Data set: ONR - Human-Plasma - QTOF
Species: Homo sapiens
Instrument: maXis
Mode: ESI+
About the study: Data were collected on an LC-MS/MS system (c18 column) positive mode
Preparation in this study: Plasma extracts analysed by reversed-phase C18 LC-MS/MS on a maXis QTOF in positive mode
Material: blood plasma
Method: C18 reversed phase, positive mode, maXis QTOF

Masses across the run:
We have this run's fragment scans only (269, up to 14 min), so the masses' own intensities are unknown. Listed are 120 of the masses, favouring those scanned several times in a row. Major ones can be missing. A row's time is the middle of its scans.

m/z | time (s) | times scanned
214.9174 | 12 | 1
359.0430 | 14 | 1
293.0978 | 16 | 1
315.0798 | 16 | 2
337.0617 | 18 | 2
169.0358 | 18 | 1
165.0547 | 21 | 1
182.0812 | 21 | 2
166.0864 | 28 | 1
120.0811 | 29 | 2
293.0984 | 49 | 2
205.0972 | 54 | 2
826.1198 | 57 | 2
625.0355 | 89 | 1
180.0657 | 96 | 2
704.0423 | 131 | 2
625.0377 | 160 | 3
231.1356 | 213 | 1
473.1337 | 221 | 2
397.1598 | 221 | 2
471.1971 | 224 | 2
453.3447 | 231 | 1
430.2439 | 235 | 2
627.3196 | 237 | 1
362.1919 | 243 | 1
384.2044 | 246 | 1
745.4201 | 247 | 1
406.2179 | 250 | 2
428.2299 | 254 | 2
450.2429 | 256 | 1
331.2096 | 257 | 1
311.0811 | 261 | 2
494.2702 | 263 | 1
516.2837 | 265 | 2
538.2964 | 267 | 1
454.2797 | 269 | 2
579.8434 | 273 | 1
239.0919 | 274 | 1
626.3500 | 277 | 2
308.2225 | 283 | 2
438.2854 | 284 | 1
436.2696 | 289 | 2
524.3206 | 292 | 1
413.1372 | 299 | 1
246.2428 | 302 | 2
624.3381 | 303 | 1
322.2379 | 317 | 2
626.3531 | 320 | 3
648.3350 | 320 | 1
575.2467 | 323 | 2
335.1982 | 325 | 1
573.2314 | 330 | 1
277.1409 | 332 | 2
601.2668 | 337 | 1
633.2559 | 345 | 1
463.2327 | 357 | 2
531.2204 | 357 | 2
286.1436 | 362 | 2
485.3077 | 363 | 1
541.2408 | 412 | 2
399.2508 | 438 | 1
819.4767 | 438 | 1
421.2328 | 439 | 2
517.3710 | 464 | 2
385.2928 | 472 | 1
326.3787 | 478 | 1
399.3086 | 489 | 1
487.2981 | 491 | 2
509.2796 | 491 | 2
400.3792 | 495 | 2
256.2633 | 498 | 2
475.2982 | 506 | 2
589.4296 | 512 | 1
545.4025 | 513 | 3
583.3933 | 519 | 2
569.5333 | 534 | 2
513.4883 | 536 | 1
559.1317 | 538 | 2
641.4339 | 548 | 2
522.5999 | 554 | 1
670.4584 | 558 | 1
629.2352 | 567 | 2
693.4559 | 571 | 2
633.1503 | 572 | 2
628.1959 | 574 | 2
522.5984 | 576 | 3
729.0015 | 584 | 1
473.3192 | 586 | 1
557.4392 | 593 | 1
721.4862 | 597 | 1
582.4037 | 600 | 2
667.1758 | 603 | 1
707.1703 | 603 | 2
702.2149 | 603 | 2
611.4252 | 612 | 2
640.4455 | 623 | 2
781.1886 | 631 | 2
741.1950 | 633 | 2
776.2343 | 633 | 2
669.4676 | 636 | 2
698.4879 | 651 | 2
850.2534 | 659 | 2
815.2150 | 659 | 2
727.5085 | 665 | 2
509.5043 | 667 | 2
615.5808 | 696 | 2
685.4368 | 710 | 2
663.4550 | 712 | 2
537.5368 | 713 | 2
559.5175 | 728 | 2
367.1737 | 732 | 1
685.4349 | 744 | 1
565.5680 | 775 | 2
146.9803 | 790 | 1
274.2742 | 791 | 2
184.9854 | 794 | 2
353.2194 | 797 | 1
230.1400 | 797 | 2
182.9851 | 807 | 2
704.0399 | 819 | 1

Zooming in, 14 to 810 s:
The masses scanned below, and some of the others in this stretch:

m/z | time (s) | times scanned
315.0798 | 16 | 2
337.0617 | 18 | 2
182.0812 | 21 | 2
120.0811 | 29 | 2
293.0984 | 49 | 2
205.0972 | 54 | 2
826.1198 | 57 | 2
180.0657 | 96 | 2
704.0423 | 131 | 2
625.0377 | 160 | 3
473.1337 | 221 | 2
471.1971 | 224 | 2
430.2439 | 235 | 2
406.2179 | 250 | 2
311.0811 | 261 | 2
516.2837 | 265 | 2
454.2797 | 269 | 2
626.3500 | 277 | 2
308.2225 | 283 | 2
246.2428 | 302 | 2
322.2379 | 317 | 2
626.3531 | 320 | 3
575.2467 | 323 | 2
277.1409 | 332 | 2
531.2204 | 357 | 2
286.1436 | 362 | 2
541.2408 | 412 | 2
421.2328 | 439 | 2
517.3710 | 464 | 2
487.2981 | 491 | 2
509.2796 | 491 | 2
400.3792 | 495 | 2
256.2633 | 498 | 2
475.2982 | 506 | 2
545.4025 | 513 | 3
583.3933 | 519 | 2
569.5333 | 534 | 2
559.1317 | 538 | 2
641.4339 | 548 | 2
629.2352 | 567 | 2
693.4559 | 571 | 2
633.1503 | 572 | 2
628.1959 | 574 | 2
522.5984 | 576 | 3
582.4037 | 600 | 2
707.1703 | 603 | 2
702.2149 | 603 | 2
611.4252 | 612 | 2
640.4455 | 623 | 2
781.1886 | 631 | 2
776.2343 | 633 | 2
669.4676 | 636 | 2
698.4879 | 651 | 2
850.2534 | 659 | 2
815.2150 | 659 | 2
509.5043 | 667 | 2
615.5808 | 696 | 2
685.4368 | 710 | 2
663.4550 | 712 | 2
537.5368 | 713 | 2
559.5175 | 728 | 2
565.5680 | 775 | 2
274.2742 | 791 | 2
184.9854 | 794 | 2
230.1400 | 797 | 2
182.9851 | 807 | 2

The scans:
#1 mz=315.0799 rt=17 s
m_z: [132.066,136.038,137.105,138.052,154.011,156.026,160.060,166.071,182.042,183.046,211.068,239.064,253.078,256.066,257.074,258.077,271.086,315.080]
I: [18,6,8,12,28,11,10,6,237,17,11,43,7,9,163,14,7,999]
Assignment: Putatively EDTA (C10H16N2O8, [M+Na]+): O=C(O)CN(CCN(CC(=O)O)CC(=O)O)CC(=O)O. Class: Organic acids and derivatives / Carboxylic acids and derivatives.
Fragment ions:
m/z 315.080 C10H16N2NaO8+ (precursor)
m/z 257.074 C8H14N2NaO6+
m/z 239.064 C8H12N2NaO5+
m/z 182.042 C6H9NNaO4+
m/z 154.011 C4H5NNaO4+
m/z 138.052 C5H9NNaO2+

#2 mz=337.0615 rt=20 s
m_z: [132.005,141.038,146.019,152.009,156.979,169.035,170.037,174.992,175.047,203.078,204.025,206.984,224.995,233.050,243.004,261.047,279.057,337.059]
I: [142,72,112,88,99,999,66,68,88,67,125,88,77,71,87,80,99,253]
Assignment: Comes out with scan 1, and the two masses fit one molecule, C10H16N2O8, as [M+Na]+ there and [M+2Na-H]+ here. Without that clue: The ion at 169.035 would be the monomer if this is a proton-bound dimer.

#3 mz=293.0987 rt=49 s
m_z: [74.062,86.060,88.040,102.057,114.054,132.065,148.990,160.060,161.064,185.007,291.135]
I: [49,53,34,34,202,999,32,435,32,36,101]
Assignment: Likely EDTA, O=C(O)CN(CCN(CC(=O)O)CC(=O)O)CC(=O)O (C10H16N2O8, [M+H]+). Likely class: Carboxylic acids and derivatives. A better scan would help confirm this.
Fragment ions:
m/z 160.060 C6H10NO4+ (piece *CCN(CC(=O)O)CC(=O)O)
m/z 132.065 C5H10NO3+
m/z 86.060 C4H8NO+
Possible structures for C10H16N2O8 [M+H]+ (probability):
EDTA, O=C(O)CN(CCN(CC(=O)O)CC(=O)O)CC(=O)O: 0.88
other: 0.12

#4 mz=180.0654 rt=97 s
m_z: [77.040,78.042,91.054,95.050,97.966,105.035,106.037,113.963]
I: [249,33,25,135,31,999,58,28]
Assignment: Ion formula C9H10NO3+; adduct and structure open. A better scan would help confirm this.
Fragment ions:
m/z 105.035 C7H5O+
m/z 95.050 C6H7O+

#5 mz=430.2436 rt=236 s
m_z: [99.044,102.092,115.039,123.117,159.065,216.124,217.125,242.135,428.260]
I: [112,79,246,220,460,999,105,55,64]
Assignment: Likely COC(=O)CCC(=O)OCCN1C(C)(C)CC(OC(=O)CCC(=O)OC)CC1(C)C (C21H35NO8, [M+H]+). Likely class: Carboxylic acids and derivatives.
Fragment ions:
m/z 216.124 C10H18NO4+
m/z 159.065 C7H11O4+ (piece *CCOC(=O)CCC(=O)OC)
m/z 123.117 C9H15+
m/z 115.039 C5H7O3+ (piece *C(=O)CCC(=O)OC)
m/z 102.092 C5H12NO+
m/z 99.044 C5H7O2+
Possible structures for C21H35NO8 [M+H]+ (probability):
COC(=O)CCC(=O)OCCN1C(C)(C)CC(OC(=O)CCC(=O)OC)CC1(C)C: 0.78
other: 0.22

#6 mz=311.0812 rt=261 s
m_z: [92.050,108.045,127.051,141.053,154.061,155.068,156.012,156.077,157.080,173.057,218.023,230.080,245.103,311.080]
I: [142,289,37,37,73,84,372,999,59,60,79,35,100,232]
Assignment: Likely Sulfadimethoxine, COc1cc(NS(=O)(=O)c2ccc(N)cc2)nc(OC)n1 (C12H14N4O4S, [M+H]+). Likely class: Benzene and substituted derivatives.
Fragment ions:
m/z 311.080 C12H15N4O4S+ (precursor)
m/z 218.023 C6H8N3O4S+ (piece *S(=O)(=O)Nc1cc(OC)nc(OC)n1)
m/z 173.057 C6H9N2O4+
m/z 156.077 C6H10N3O2+ (piece *Nc1cc(OC)nc(OC)n1)
m/z 156.012 C6H6NO2S+ (piece *S(=O)(=O)c1ccc(N)cc1)
m/z 154.061 C6H8N3O2+ (piece *Nc1cc(OC)nc(OC)n1)
m/z 108.045 C6H6NO+
m/z 92.050 C6H6N+ (piece *c1ccc(N)cc1)
Possible structures for C12H14N4O4S [M+H]+ (probability):
Sulfadimethoxine, COc1cc(NS(=O)(=O)c2ccc(N)cc2)nc(OC)n1: 0.79
sulphamoprine, COc1cc(OC)nc(NS(=O)(=O)c2ccc(N)cc2)n1: 0.09
Sulfadoxine, COc1ncnc(NS(=O)(=O)c2ccc(N)cc2)c1OC: 0.05
other: 0.07

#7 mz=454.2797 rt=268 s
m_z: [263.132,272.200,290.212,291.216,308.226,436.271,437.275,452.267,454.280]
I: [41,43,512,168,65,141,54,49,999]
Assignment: Ion C24H40NO7+, likely [M+H]+ of C24H39NO7; structure open.
Fragment ions:
m/z 454.280 C24H40NO7+ (precursor)
m/z 436.271 C24H38NO6+
m/z 290.212 C18H28NO2+

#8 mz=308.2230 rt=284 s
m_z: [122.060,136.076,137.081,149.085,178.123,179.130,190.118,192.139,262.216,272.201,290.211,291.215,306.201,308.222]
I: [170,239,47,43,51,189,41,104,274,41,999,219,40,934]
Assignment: Ion C18H30NO3+, likely [M+H]+ of C18H29NO3; structure open.

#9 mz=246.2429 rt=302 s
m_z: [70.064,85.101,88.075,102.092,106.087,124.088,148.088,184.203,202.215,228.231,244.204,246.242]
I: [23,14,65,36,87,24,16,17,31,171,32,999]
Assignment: Ion formula C14H32NO2+; adduct and structure open. A better scan would help confirm this.

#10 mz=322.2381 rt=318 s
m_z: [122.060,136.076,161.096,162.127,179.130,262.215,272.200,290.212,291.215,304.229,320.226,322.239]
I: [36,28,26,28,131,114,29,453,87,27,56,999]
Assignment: Ion C19H32NO3+, likely [M+H]+ of C19H31NO3; structure open. A better scan would help confirm this.
Fragment ions:
m/z 322.239 C19H32NO3+ (precursor)
m/z 304.229 C19H30NO2+
m/z 290.212 C18H28NO2+
m/z 161.096 C11H13O+
m/z 136.076 C8H10NO+
m/z 122.060 C7H8NO+

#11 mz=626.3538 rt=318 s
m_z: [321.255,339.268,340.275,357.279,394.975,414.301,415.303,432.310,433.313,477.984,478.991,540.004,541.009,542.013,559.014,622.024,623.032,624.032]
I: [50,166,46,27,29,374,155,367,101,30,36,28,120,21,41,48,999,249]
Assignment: Ion C32H52NO11+, likely [M+H]+ of C32H51NO11; structure open. Some main peaks are unassigned, so the spectrum may be mixed.

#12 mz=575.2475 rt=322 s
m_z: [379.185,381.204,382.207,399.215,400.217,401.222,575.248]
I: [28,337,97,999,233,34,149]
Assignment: Ion C28H40NaO11+, likely [M+Na]+ of C28H40O11; structure open.
Fragment ions:
m/z 575.248 C28H40NaO11+ (precursor)
m/z 399.215 C22H32NaO5+
m/z 381.204 C22H30NaO4+

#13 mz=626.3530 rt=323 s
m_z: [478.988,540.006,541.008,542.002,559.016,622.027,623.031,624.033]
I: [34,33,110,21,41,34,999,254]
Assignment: Ion formula C32H52NO11+; adduct and structure open. Some main peaks are unassigned, so the spectrum may be mixed.

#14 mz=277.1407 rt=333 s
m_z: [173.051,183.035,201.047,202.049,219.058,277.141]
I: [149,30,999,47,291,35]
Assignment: Ion formula C14H22NaO4+; adduct and structure open. This ion alone may not settle the call. Some main peaks are unassigned, so the spectrum may be mixed.

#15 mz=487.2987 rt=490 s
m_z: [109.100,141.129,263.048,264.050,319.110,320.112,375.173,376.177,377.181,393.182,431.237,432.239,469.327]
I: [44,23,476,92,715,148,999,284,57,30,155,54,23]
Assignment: Tentatively CC(C)(C)c1cc2c(c(C(C)(C)C)c1)OP(=O)(O)Oc1c(cc(C(C)(C)C)cc1C(C)(C)C)C2 (C29H43O4P, [M+H]+). Likely class: Organic phosphoric acids and derivatives.
Fragment ions:
m/z 431.237 C25H36O4P+
m/z 375.173 C21H28O4P+
m/z 319.110 C17H20O4P+
m/z 263.048 C13H12O4P+
Possible structures for C29H43O4P [M+H]+ (probability):
CC(C)(C)c1cc2c(c(C(C)(C)C)c1)OP(=O)(O)Oc1c(cc(C(C)(C)C)cc1C(C)(C)C)C2: 0.52
CC(C)(C)c1ccc2c(C(C)(C)C)c1Cc1c(C(C)(C)C)ccc(c1C(C)(C)C)OP(=O)(O)O2: 0.04
COP1(=O)Oc2c(cc(C(C)(C)C)cc2C(C)(C)C)-c2cc(C(C)(C)C)cc(C(C)(C)C)c2O1: 0.04
CC(C)(C)c1cc2c(c(C(C)(C)C)c1)Cc1c(cc(C(C)(C)C)cc1C(C)(C)C)OP(=O)(O)O2: 0.04
other: 0.36

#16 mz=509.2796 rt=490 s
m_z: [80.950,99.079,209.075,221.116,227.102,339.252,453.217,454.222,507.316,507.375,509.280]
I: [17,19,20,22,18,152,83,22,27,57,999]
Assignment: Elutes with scan 15, and the two masses fit one molecule, C29H43O4P, as [M+H]+ there and [M+Na]+ here. The ion is then C29H43NaO4P+.

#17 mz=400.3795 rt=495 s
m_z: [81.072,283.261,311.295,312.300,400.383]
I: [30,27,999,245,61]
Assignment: Tentative composition C24H50NO3+.
Fragment ions:
m/z 400.383 C24H50NO3+ (precursor)
m/z 311.295 C20H39O2+
Possible structures for C24H50NO3 [M]+ (probability):
2-hydroxyethyl-dimethyl-(2-octadecanoyloxyethyl)azanium, CCCCCCCCCCCCCCCCCC(=O)OCC[N+](C)(C)CCO: 0.45
other: 0.55

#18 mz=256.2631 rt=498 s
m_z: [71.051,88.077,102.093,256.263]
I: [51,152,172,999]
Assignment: Tentative composition C16H34NO+.

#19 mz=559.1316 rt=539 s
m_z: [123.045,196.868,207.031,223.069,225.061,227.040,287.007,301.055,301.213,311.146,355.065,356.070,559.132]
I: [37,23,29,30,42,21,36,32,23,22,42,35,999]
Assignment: Likely siloxane background ion. A better scan would help confirm this.

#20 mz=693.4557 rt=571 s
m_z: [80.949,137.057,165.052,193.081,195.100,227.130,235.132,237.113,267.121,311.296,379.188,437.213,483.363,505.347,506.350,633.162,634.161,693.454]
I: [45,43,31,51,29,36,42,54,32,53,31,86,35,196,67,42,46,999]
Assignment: Ion formula C37H66NaO10+; adduct and structure open. A better scan would help confirm this.

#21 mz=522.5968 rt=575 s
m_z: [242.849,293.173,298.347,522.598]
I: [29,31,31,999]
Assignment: Ion formula C36H76N+; adduct and structure open.

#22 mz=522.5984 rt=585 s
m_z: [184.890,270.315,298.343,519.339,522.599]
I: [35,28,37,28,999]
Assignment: Tentative composition C36H76N+.

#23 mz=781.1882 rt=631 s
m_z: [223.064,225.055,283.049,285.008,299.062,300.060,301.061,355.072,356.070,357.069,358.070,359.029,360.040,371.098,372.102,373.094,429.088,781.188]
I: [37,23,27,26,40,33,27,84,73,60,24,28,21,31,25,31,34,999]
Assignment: No annotation.

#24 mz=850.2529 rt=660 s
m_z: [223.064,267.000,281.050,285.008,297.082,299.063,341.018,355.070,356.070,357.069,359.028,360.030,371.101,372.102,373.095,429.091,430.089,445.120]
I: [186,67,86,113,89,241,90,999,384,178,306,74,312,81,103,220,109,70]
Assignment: Likely siloxane background ion.

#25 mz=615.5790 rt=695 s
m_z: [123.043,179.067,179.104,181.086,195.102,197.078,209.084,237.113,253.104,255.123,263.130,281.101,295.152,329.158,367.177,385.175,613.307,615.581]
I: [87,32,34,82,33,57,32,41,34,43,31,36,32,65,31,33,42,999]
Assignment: Tentative composition C38H76N2NaO2+. This ion alone may not settle the call.

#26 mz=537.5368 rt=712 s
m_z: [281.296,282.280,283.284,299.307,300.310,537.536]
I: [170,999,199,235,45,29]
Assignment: [M+H]+ of C34H68N2O2; a weak lead is N-[2-(hexadecanoylamino)ethyl]hexadecanamide, CCCCCCCCCCCCCCCC(=O)NCCNC(=O)CCCCCCCCCCCCCCC or something close to it. Likely class: Fatty Acyls.
Fragment ions:
m/z 537.536 C34H69N2O2+ (precursor)
m/z 299.307 C18H39N2O+
m/z 282.280 C18H36NO+
m/z 281.296 C18H37N2+

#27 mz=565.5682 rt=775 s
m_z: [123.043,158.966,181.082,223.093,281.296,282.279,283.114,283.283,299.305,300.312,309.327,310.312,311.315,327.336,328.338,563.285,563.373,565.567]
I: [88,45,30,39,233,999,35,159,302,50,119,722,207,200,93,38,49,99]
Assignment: Tentative composition C36H73N2O2+. This spectrum alone may not be enough to confirm it.
Fragment ions:
m/z 565.567 C36H73N2O2+ (precursor)
m/z 310.312 C20H40NO+
m/z 309.327 C20H41N2+
m/z 282.279 C18H36NO+
m/z 281.296 C18H37N2+
Possible structures for C36H72N2O2 [M+H]+ (probability):
N-[2-(hexadecanoylamino)ethyl]octadecanamide, CCCCCCCCCCCCCCCCCC(=O)NCCNC(=O)CCCCCCCCCCCCCCC: 0.10
CCCCCCCCCCCCCCCC(=O)NCCN(CC)C(=O)CCCCCCCCCCCCCCC (in silico): 0.04
other: 0.86

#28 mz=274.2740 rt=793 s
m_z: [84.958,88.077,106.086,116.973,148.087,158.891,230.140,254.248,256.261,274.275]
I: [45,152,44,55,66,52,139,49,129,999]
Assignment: Ion formula C16H36NO2+; adduct and structure open. A better scan would help confirm this.

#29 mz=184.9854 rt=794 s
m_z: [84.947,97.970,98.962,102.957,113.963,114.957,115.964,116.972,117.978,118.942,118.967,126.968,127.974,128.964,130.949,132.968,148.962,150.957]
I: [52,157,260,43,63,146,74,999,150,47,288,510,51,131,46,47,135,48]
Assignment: Likely inorganic or metal-containing ion.

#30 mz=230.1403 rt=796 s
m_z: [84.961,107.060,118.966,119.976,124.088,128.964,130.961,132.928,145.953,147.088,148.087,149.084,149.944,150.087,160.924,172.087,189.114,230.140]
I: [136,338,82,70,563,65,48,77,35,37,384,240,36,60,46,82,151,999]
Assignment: Tentative composition C12H16N5+. A better scan would help confirm this.
Fragment ions:
m/z 230.140 C12H16N5+ (precursor)
m/z 189.114 C10H13N4+
m/z 172.087 C10H10N3+
m/z 149.084 C7H9N4+
m/z 148.087 C8H10N3+
m/z 124.088 C6H10N3+
m/z 107.060 C6H7N2+

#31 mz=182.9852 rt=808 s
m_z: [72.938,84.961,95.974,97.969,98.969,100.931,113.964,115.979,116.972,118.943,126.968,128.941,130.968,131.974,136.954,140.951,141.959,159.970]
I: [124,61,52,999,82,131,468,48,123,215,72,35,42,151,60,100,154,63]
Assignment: Likely inorganic or metal-containing ion.

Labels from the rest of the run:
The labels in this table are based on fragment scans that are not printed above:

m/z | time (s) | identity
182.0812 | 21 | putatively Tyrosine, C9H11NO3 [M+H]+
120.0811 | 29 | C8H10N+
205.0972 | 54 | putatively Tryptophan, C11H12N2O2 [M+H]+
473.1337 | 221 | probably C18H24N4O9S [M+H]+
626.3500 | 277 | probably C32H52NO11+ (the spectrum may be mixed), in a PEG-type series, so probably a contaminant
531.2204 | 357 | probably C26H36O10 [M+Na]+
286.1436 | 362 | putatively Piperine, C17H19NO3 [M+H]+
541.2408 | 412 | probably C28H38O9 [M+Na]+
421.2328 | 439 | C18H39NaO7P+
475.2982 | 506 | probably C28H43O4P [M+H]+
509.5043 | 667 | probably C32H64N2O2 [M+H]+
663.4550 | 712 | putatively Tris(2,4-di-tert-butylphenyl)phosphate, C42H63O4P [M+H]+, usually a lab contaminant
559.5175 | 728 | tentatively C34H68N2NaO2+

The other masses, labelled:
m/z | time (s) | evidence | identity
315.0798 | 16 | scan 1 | putatively EDTA, C10H16N2O8 [M+Na]+, usually a lab contaminant
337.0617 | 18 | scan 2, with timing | probably [M+2Na-H]+ of the molecule that gives 315.0798 (putatively EDTA), usually a lab contaminant
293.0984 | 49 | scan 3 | likely EDTA, C10H16N2O8 [M+H]+, usually a lab contaminant
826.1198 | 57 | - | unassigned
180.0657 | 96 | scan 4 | probably C9H10NO3+
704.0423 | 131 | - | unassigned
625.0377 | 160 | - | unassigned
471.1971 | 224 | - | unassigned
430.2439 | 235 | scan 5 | likely COC(=O)CCC(=O)OCCN1C(C)(C)CC(OC(=O)CCC(=O)OC)CC1(C)C, C21H35NO8 [M+H]+, usually a lab contaminant
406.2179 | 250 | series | probably an ethoxylated polymer, in a series 44.026 Da apart in neutral mass
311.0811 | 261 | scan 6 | likely Sulfadimethoxine, C12H14N4O4S [M+H]+, often an added standard
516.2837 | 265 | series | probably an ethoxylated polymer, in a series 44.026 Da apart in neutral mass
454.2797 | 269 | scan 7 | probably C24H39NO7 [M+H]+
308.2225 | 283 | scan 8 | probably C18H29NO3 [M+H]+
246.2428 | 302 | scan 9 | probably C14H32NO2+
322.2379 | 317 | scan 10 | probably C19H31NO3 [M+H]+
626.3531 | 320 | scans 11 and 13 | probably C32H51NO11 [M+H]+ (the spectrum may be mixed)
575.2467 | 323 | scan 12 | probably C28H40O11 [M+Na]+
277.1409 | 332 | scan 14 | probably C14H22NaO4+ (the spectrum may be mixed)
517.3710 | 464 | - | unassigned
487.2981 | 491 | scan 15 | tentatively CC(C)(C)c1cc2c(c(C(C)(C)C)c1)OP(=O)(O)Oc1c(cc(C(C)(C)C)cc1C(C)(C)C)C2, C29H43O4P [M+H]+, usually a lab contaminant
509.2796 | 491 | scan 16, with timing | probably [M+Na]+ of the molecule that gives 487.2981 (C29H43O4P), usually a lab contaminant
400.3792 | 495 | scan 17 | tentatively C24H50NO3+
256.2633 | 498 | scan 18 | tentatively C16H34NO+
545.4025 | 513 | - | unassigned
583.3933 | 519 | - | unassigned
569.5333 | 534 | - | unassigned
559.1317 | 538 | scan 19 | probably a siloxane background ion
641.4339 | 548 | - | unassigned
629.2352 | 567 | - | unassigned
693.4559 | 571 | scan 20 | probably C37H66NaO10+
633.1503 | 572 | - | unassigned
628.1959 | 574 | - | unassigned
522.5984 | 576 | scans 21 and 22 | probably C36H76N+
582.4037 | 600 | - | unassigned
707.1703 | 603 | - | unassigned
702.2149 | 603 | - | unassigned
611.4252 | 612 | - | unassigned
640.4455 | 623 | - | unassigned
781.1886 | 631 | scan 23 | unassigned
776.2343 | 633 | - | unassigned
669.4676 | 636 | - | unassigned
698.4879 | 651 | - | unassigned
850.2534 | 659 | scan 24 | probably a siloxane background ion
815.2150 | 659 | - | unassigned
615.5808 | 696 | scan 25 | tentatively C38H76N2NaO2+
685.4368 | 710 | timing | probably [M+Na]+ of the molecule that gives 663.4550 (putatively Tris(2,4-di-tert-butylphenyl)phosphate), usually a lab contaminant
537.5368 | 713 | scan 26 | tentatively N-[2-(hexadecanoylamino)ethyl]hexadecanamide or an isomer, C34H68N2O2 [M+H]+, usually a lab contaminant
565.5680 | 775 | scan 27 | tentatively C36H73N2O2+
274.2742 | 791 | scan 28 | probably C16H36NO2+
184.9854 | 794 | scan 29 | probably an inorganic or metal-containing ion
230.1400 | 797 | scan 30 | tentatively C12H16N5+
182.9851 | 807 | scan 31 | probably an inorganic or metal-containing ion

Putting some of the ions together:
- At 16 s, 2 masses probably come from one molecule, putatively EDTA (C10H16N2O8), usually a lab contaminant: 315.0798 [M+Na]+ and 337.0617 [M+2Na-H]+.
- At 491 s, 2 masses probably come from one molecule, tentatively CC(C)(C)c1cc2c(c(C(C)(C)C)c1)OP(=O)(O)Oc1c(cc(C(C)(C)C)cc1C(C)(C)C)C2 (C29H43O4P), usually a lab contaminant: 487.2981 [M+H]+ and 509.2796 [M+Na]+.
- At 712 s, 2 masses probably come from one molecule, putatively Tris(2,4-di-tert-butylphenyl)phosphate (C42H63O4P), usually a lab contaminant: 663.4550 [M+H]+ and 685.4368 [M+Na]+.